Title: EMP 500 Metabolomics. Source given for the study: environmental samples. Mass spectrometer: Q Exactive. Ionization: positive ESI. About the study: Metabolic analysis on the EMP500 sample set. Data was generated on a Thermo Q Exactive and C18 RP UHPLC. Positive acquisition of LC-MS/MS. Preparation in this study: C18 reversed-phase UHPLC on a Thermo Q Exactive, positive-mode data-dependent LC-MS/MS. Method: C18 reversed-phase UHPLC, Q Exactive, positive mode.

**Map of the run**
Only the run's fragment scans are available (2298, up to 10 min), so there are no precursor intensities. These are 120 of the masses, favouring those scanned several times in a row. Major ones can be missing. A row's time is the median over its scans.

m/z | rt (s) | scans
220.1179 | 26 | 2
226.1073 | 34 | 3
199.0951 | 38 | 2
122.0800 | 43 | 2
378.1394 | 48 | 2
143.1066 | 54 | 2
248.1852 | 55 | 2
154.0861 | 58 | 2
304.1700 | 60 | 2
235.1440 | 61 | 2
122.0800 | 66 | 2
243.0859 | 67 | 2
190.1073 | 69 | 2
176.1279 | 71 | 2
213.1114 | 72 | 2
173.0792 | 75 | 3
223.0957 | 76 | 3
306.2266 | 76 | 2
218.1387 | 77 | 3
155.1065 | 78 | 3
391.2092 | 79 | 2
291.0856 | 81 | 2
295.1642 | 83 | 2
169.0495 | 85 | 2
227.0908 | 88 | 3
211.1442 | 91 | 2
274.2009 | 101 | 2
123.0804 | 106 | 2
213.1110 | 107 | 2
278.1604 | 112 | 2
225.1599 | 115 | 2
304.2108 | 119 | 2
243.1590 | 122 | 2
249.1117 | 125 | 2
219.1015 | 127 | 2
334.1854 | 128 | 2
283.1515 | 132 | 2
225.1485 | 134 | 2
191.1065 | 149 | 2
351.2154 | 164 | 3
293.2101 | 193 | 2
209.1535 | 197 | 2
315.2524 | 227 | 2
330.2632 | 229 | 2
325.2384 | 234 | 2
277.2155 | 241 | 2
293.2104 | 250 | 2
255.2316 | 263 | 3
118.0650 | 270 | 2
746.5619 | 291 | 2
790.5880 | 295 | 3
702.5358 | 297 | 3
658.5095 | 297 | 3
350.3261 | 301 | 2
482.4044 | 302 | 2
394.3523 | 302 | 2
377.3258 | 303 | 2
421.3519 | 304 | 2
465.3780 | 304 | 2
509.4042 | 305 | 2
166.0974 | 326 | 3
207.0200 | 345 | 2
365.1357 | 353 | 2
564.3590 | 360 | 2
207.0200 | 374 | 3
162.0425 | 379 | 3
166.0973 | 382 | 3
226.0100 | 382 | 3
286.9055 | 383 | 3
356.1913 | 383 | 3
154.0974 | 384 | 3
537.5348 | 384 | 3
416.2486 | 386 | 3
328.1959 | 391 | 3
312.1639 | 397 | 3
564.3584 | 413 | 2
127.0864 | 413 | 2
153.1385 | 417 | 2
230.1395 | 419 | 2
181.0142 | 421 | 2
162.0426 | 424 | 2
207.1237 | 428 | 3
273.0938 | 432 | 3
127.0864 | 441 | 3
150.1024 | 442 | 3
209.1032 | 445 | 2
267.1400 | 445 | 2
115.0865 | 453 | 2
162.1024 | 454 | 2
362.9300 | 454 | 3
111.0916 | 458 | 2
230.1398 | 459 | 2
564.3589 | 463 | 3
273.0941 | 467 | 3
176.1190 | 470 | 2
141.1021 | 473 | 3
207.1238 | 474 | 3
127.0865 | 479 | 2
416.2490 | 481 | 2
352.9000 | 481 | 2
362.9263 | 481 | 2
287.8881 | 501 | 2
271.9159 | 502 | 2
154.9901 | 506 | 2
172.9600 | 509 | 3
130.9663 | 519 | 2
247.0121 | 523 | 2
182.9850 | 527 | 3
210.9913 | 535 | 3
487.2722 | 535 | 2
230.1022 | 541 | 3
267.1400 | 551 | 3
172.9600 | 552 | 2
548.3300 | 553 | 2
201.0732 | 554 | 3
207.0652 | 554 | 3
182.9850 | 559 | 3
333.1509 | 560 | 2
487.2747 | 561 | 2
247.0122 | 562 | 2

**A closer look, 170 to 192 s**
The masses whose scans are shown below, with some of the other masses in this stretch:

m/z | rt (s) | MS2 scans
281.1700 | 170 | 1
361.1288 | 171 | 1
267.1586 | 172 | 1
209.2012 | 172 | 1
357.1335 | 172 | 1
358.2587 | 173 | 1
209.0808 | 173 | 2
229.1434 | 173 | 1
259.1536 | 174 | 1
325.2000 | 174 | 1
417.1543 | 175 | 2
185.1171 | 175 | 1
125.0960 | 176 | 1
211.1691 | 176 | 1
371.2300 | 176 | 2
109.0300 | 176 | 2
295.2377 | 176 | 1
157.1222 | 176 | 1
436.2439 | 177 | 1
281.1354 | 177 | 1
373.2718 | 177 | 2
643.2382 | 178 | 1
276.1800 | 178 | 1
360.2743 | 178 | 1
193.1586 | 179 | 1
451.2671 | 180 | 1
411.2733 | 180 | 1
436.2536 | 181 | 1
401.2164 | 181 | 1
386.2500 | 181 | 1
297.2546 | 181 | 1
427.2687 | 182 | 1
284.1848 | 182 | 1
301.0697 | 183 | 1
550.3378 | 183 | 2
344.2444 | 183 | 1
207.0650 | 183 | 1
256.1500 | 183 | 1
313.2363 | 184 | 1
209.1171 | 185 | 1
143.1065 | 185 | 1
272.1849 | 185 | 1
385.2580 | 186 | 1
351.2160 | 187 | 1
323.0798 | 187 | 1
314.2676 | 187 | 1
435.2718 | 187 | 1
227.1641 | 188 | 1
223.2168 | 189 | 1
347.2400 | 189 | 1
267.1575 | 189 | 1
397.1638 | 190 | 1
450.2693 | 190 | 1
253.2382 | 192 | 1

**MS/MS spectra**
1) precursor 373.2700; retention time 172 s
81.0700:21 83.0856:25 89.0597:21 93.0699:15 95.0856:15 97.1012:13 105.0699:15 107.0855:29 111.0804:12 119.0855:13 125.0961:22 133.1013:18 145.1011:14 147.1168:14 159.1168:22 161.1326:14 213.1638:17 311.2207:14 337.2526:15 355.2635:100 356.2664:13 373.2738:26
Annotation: By mass alone: 161.1326 C12H17+, 159.1168 C12H15+, 147.1168 C11H15+, 145.1011 C11H13+, 133.1013 C10H13+, 125.0961 C8H13O+, 119.0855 C9H11+, 111.0804 C7H11O+, 107.0855 C8H11+, 105.0699 C8H9+, 97.1012 C7H13+, 95.0856 C7H11+, 93.0699 C7H9+, 89.0597 C4H9O2+, 83.0856 C6H11+, 81.0700 C6H9+. Formula: undetermined. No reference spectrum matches.

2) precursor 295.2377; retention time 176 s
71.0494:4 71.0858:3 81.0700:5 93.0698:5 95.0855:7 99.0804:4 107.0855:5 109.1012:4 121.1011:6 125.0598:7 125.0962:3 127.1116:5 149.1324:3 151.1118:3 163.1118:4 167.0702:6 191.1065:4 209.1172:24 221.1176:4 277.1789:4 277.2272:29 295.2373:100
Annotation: Losses from the precursor: H2O to 277.2272. By mass alone: 163.1118 C11H15O+, 151.1118 C10H15O+, 149.1324 C11H17+, 125.0962 C8H13O+, 125.0598 C7H9O2+, 121.1011 C9H13+, 109.1012 C8H13+, 107.0855 C8H11+, 99.0804 C6H11O+, 95.0855 C7H11+, 93.0698 C7H9+, 81.0700 C6H9+, 71.0858 C5H11+, 71.0494 C4H7O+. Formula: undetermined. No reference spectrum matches.

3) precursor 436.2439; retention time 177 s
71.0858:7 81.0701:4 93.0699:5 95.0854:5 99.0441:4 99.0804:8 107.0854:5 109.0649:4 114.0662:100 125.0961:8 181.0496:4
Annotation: By mass alone: 125.0961 C8H13O+, 114.0662 C4H8N3O+, 99.0804 C6H11O+, 93.0699 C7H9+, 71.0858 C5H11+. Candidate ion formulas, none certain: C22H34N3O6+, score 0.32. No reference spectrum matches.

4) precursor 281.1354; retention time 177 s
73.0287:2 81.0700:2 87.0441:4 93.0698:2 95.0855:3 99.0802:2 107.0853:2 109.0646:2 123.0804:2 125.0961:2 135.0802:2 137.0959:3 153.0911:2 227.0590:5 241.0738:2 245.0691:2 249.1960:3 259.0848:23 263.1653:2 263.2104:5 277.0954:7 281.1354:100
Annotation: Tentative composition C13H22NaO5+. A better scan would help confirm this.

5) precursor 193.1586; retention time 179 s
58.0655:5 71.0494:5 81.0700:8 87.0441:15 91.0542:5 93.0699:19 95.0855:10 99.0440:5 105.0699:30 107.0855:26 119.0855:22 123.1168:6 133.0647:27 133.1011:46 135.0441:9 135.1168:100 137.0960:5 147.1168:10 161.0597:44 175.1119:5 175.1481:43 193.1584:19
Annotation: Ion C13H21O+, likely [M+H]+ of C13H20O; structure open. Confidence 0.85.
Ranked candidates for C13H20O [M+H]+:
- CC(=O)CCC1=C(C)C=CCC1(C)C: 0.17
- 4-(6,6-dimethyl-2-bicyclo[3.1.1]hept-2-enyl)butan-2-one, CC(=O)CCC1=CCC2CC1C2(C)C: 0.04
- other: 0.79
Assigned peaks:
- 193.1584 C13H21O+ precursor
- 175.1481 C13H19+ (loss of H2O)
- 147.1168 C11H15+ (loss of C2H6O)
- 137.0960 C9H13O+ (loss of C4H8)
- 135.1168 C10H15+ (loss of C3H6O)
- 133.1011 C10H13+ (loss of C3H8O)
- 123.1168 C9H15+ (loss of C4H6O)
- 119.0855 C9H11+ (loss of C4H10O)
- 107.0855 C8H11+ (loss of C5H10O)
- 105.0699 C8H9+ (loss of C5H12O)
- 95.0855 C7H11+ (loss of C6H10O)
- 93.0699 C7H9+ (loss of C6H12O)
- 91.0542 C7H7+ (loss of C6H14O)
- 81.0700 C6H9+ (loss of C7H12O)
- 71.0494 C4H7O+ (loss of C9H14)

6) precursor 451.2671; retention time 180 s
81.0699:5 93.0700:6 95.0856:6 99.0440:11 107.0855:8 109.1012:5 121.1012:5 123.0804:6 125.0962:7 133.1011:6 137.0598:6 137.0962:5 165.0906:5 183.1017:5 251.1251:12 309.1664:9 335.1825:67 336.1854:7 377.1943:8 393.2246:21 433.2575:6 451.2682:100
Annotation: Tentative composition C25H39O7+. A better scan would help confirm this.

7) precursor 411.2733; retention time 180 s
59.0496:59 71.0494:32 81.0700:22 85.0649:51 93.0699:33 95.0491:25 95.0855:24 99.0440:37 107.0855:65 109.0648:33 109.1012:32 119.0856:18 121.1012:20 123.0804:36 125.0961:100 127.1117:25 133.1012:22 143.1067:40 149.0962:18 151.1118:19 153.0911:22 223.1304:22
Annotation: Ion C23H39O6+, likely [M+H]+ of C23H38O6; structure open. Confidence 0.90.
Assigned peaks:
- 153.0911 C9H13O2+
- 151.1118 C10H15O+
- 149.0962 C10H13O+
- 143.1067 C8H15O2+
- 133.1012 C10H13+
- 127.1117 C8H15O+
- 125.0961 C8H13O+
- 123.0804 C8H11O+
- 121.1012 C9H13+
- 119.0856 C9H11+
- 109.1012 C8H13+
- 109.0648 C7H9O+
- 107.0855 C8H11+
- 99.0440 C5H7O2+
- 95.0855 C7H11+
- 95.0491 C6H7O+
- 93.0699 C7H9+
- 85.0649 C5H9O+
- 81.0700 C6H9+
- 71.0494 C4H7O+
- 59.0496 C3H7O+

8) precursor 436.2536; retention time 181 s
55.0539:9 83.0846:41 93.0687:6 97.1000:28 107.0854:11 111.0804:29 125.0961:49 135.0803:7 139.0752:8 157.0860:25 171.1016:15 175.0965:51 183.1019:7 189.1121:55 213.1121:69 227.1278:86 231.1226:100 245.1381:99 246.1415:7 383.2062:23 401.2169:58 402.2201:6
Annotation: Tentative composition C20H38NO9+.
Assigned peaks:
- 401.2169 C20H33O8+ (loss of H2O + NH3)
- 383.2062 C20H31O7+ (loss of 2 H2O + NH3)
- 245.1381 C12H21O5+ (loss of C8H17NO4)
- 231.1226 C11H19O5+
- 227.1278 C12H19O4+
- 213.1121 C11H17O4+
- 189.1121 C9H17O4+
- 183.1019 C10H15O3+
- 175.0965 C8H15O4+
- 171.1016 C9H15O3+
- 157.0860 C8H13O3+
- 139.0752 C8H11O2+
- 135.0803 C9H11O+
- 125.0961 C8H13O+
- 111.0804 C7H11O+
- 107.0854 C8H11+
- 83.0846 C6H11+
- 55.0539 C4H7+

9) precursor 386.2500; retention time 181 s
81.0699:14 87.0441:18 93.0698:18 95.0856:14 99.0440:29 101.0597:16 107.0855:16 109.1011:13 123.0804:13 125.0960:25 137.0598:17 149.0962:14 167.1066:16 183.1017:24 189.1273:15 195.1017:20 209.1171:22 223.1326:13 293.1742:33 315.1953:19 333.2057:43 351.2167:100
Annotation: By mass alone: 149.0962 C10H13O+, 123.0804 C8H11O+, 109.1011 C8H13+, 107.0855 C8H11+, 101.0597 C5H9O2+, 99.0440 C5H7O2+, 95.0856 C7H11+, 93.0698 C7H9+, 87.0441 C4H7O2+, 81.0699 C6H9+. Formula: undetermined. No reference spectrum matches.

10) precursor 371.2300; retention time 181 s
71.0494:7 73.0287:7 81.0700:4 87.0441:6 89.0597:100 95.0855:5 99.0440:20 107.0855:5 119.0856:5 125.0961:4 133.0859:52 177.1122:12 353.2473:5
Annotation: [M+H]+ of C16H34O9; best candidate, uncertain: Octaethylene glycol, OCCOCCOCCOCCOCCOCCOCCOCCO. Confidence 0.64. Class: Organooxygen compounds.
Ranked candidates for C16H34O9 [M+H]+:
- Octaethylene glycol, OCCOCCOCCOCCOCCOCCOCCOCCO: 0.64
- other: 0.36
Assigned peaks:
- 177.1122 C8H17O4+ (loss of C8H18O5)
- 133.0859 C6H13O3+
- 125.0961 C8H13O+
- 119.0856 C9H11+
- 107.0855 C8H11+
- 99.0440 C5H7O2+
- 95.0855 C7H11+
- 89.0597 C4H9O2+
- 87.0441 C4H7O2+
- 81.0700 C6H9+
- 73.0287 C3H5O2+
- 71.0494 C4H7O+

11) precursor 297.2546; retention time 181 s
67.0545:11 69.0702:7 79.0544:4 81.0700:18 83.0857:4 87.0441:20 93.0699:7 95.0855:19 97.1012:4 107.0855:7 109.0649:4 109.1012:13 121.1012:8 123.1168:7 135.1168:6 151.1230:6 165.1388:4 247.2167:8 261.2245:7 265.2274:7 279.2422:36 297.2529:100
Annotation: Candidate ion formulas, none certain: C17H33N2O2+, score 0.76. If C17H33N2O2+: assigned ions: 279.2422 C17H31N2O+, 265.2274 C16H29N2O+, 247.2167 C16H27N2+, 165.1388 C10H17N2+, 151.1230 C9H15N2+, 135.1168 C10H15+, 123.1168 C9H15+, 121.1012 C9H13+, 109.1012 C8H13+, 109.0649 C7H9O+, 107.0855 C8H11+, 97.1012 C7H13+, 95.0855 C7H11+, 93.0699 C7H9+, 87.0441 C4H7O2+, 83.0857 C6H11+, 81.0700 C6H9+, 79.0544 C6H7+, 69.0702 C5H9+, 67.0545 C5H7+. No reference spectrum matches.

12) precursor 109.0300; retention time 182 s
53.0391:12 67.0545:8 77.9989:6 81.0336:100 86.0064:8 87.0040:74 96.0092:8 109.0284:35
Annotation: Ion C6H5O2+, likely [M+H]+ of C6H4O2; structure open. Confidence 0.80.
Ranked candidates for C6H4O2 [M+H]+:
- 1,4-benzoquinone, O=C1C=CC(=O)C=C1: 0.30
- 1,2-Benzoquinone, O=C1C=CC=CC1=O: 0.07
- 7-oxabicyclo[2.2.1]hepta-3,5-dien-2-one, O=C1C=C2C=CC1O2: 0.04
- other: 0.59
Assigned peaks:
- 109.0284 C6H5O2+ precursor
- 81.0336 C5H5O+ (loss of CO)
- 53.0391 C4H5+ (loss of C2O2)

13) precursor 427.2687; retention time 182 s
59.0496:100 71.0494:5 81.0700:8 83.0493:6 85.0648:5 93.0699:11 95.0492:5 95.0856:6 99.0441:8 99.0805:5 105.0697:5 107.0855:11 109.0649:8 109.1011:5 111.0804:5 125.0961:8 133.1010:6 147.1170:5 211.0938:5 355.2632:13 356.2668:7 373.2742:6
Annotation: By mass alone: 147.1170 C11H15+, 133.1010 C10H13+, 125.0961 C8H13O+, 109.0649 C7H9O+, 107.0855 C8H11+, 99.0441 C5H7O2+, 95.0856 C7H11+, 93.0699 C7H9+, 83.0493 C5H7O+, 81.0700 C6H9+, 71.0494 C4H7O+, 59.0496 C3H7O+. Formula: undetermined. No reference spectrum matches. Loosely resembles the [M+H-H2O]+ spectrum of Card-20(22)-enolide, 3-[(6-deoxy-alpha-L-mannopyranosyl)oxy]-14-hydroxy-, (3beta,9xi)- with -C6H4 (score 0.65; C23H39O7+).

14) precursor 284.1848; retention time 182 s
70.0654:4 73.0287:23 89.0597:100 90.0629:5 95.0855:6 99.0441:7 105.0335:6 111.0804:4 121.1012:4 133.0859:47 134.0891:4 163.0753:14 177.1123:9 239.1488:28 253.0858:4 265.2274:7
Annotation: Tentative composition C15H26NO4+. A better scan would help confirm this. Confidence 0.81.
Assigned peaks:
- 121.1012 C9H13+ (loss of C6H13NO4)
- 111.0804 C7H11O+ (loss of C8H15NO3)
- 105.0335 C7H5O+
- 99.0441 C5H7O2+ (loss of C10H19NO2)
- 95.0855 C7H11+ (loss of C8H15NO4)
- 73.0287 C3H5O2+

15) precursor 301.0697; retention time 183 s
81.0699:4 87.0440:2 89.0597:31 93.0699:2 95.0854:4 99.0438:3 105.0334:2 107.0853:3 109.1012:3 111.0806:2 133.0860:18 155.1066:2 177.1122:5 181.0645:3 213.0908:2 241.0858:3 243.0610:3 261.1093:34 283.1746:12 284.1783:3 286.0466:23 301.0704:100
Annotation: Tentative composition C16H13O6+.

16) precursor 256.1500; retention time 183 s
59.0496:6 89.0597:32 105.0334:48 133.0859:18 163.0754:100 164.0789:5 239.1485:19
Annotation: By mass alone: 133.0859 C6H13O3+, 89.0597 C4H9O2+, 59.0496 C3H7O+. Formula: undetermined. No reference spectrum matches.

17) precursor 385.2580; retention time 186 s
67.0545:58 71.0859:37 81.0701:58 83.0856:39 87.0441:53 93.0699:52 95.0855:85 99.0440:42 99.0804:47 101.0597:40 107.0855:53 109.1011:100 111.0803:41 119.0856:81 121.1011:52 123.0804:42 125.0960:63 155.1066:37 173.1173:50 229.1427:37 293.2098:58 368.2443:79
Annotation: Tentative composition C21H37O6+. Confidence 0.74.
Assigned peaks:
- 293.2098 C18H29O3+ (loss of C3H8O3)
- 229.1427 C12H21O4+ (loss of C9H16O2)
- 173.1173 C9H17O3+
- 155.1066 C9H15O2+
- 125.0960 C8H13O+
- 123.0804 C8H11O+
- 121.1011 C9H13+
- 119.0856 C9H11+
- 111.0803 C7H11O+
- 109.1011 C8H13+
- 107.0855 C8H11+
- 101.0597 C5H9O2+
- 99.0804 C6H11O+
- 99.0440 C5H7O2+
- 95.0855 C7H11+
- 93.0699 C7H9+
- 87.0441 C4H7O2+
- 83.0856 C6H11+
- 81.0701 C6H9+
- 71.0859 C5H11+
- 67.0545 C5H7+

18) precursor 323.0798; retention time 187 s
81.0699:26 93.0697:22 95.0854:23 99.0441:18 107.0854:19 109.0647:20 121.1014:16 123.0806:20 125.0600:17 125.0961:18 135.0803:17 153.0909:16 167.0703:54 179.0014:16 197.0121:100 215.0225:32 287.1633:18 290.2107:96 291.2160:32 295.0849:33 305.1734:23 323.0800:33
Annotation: Reads as metal adduct ion. A better scan would help confirm this. Confidence 0.69.

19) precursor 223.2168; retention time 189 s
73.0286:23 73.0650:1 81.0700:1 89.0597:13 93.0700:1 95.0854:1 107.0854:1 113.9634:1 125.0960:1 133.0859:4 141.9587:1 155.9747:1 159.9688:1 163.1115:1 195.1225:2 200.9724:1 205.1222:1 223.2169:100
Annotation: Formula: undetermined. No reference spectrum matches.

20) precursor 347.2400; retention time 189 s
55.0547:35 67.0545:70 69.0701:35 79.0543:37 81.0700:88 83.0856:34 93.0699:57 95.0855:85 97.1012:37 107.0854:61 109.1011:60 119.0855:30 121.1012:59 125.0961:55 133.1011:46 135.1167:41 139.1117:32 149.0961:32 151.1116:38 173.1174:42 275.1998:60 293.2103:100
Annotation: By mass alone: 149.0961 C10H13O+, 139.1117 C9H15O+, 135.1167 C10H15+, 133.1011 C10H13+, 125.0961 C8H13O+, 121.1012 C9H13+, 119.0855 C9H11+, 109.1011 C8H13+, 107.0854 C8H11+, 97.1012 C7H13+, 95.0855 C7H11+, 93.0699 C7H9+, 83.0856 C6H11+, 81.0700 C6H9+, 79.0543 C6H7+, 69.0701 C5H9+, 67.0545 C5H7+, 55.0547 C4H7+. Formula: undetermined. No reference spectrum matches.

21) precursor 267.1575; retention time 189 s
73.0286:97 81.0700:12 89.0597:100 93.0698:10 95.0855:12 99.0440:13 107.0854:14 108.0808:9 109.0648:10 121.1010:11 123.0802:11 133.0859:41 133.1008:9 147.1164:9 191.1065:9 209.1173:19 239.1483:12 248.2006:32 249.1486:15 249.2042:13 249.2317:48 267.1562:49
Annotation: Tentative composition C15H23O4+. Confidence 0.57.
Assigned peaks:
- 267.1562 C15H23O4+ precursor
- 249.1486 C15H21O3+ (loss of H2O)
- 209.1173 C12H17O3+ (loss of C3H6O)
- 191.1065 C12H15O2+ (loss of C3H8O2)
- 147.1164 C11H15+ (loss of C4H8O4)
- 133.1008 C10H13+ (loss of C5H10O4)
- 123.0802 C8H11O+ (loss of C7H12O3)
- 121.1010 C9H13+ (loss of C6H10O4)
- 109.0648 C7H9O+ (loss of C8H14O3)
- 107.0854 C8H11+ (loss of C7H12O4)
- 99.0440 C5H7O2+ (loss of C10H16O2)
- 95.0855 C7H11+ (loss of C8H12O4)
- 93.0698 C7H9+ (loss of C8H14O4)
- 81.0700 C6H9+ (loss of C9H14O4)
- 73.0286 C3H5O2+ (loss of C12H18O2)

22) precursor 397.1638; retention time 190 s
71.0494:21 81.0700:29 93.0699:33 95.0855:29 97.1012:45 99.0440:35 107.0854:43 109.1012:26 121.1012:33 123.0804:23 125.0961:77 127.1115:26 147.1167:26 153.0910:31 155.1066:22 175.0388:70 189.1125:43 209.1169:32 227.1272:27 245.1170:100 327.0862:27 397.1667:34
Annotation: Tentative composition C23H25O6+. Confidence 0.56.
Assigned peaks:
- 397.1667 C23H25O6+ precursor
- 327.0862 C18H15O6+ (loss of C5H10)
- 245.1170 C15H17O3+ (loss of C8H8O3)
- 227.1272 C12H19O4+ (loss of C11H6O2)
- 209.1169 C12H17O3+ (loss of C11H8O3)
- 189.1125 C9H17O4+
- 175.0388 C10H7O3+
- 155.1066 C9H15O2+
- 153.0910 C9H13O2+
- 147.1167 C11H15+
- 127.1115 C8H15O+
- 125.0961 C8H13O+
- 123.0804 C8H11O+
- 121.1012 C9H13+
- 109.1012 C8H13+
- 107.0854 C8H11+
- 99.0440 C5H7O2+
- 97.1012 C7H13+
- 95.0855 C7H11+
- 93.0699 C7H9+
- 81.0700 C6H9+
- 71.0494 C4H7O+

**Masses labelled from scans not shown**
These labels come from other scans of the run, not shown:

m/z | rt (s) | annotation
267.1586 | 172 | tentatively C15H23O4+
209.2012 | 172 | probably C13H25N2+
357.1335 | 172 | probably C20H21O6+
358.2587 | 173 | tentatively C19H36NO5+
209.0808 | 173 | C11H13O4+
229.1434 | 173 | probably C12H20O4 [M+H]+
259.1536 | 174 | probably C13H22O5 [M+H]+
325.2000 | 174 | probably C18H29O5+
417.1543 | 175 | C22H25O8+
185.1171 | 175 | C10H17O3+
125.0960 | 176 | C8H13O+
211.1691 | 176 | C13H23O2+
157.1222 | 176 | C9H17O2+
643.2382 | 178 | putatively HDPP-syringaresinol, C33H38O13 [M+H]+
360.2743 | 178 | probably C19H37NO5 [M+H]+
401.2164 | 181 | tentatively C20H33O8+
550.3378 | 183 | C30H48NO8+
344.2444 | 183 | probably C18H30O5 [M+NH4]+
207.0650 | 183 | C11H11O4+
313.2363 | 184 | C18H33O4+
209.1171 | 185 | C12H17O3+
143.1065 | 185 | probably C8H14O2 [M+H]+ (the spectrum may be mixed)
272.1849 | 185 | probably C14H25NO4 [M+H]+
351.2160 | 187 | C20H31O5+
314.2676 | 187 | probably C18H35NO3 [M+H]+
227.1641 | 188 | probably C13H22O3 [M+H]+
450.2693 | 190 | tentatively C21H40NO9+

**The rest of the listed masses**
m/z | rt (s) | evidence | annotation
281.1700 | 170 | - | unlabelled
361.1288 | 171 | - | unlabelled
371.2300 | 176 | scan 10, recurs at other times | tentatively Octaethylene glycol, C16H34O9 [M+H]+, usually a lab contaminant (perhaps background, or a peak's tail)
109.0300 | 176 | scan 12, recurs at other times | probably C6H4O2 [M+H]+ (perhaps background, or a peak's tail)
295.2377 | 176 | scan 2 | unlabelled
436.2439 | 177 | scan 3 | unlabelled
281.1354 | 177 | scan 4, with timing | probably [M+Na]+ of the molecule that gives 259.1536 (C13H22O5)
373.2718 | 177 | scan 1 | unlabelled
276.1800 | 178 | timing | probably [M+NH4]+ of the molecule that gives 259.1536 (C13H22O5)
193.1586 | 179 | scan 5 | probably C13H20O [M+H]+
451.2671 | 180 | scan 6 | tentatively C25H39O7+
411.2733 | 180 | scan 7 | probably C23H38O6 [M+H]+
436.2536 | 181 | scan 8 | tentatively C20H38NO9+
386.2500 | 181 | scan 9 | unlabelled
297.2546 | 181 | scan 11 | unlabelled
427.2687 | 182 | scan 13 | unlabelled
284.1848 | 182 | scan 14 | tentatively C15H26NO4+
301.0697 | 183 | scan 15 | tentatively C16H13O6+
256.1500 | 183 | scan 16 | unlabelled
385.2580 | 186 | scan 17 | tentatively C21H37O6+
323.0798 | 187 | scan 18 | probably a metal adduct ion
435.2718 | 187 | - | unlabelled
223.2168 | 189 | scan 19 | unlabelled
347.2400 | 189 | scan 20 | unlabelled
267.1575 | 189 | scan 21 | tentatively C15H23O4+
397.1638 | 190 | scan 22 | tentatively C23H25O6+
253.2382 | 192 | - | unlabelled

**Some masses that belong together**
- At 174 s, 3 masses probably come from one molecule, C13H22O5: 259.1536 [M+H]+, 281.1354 [M+Na]+ and 276.1800 [M+NH4]+.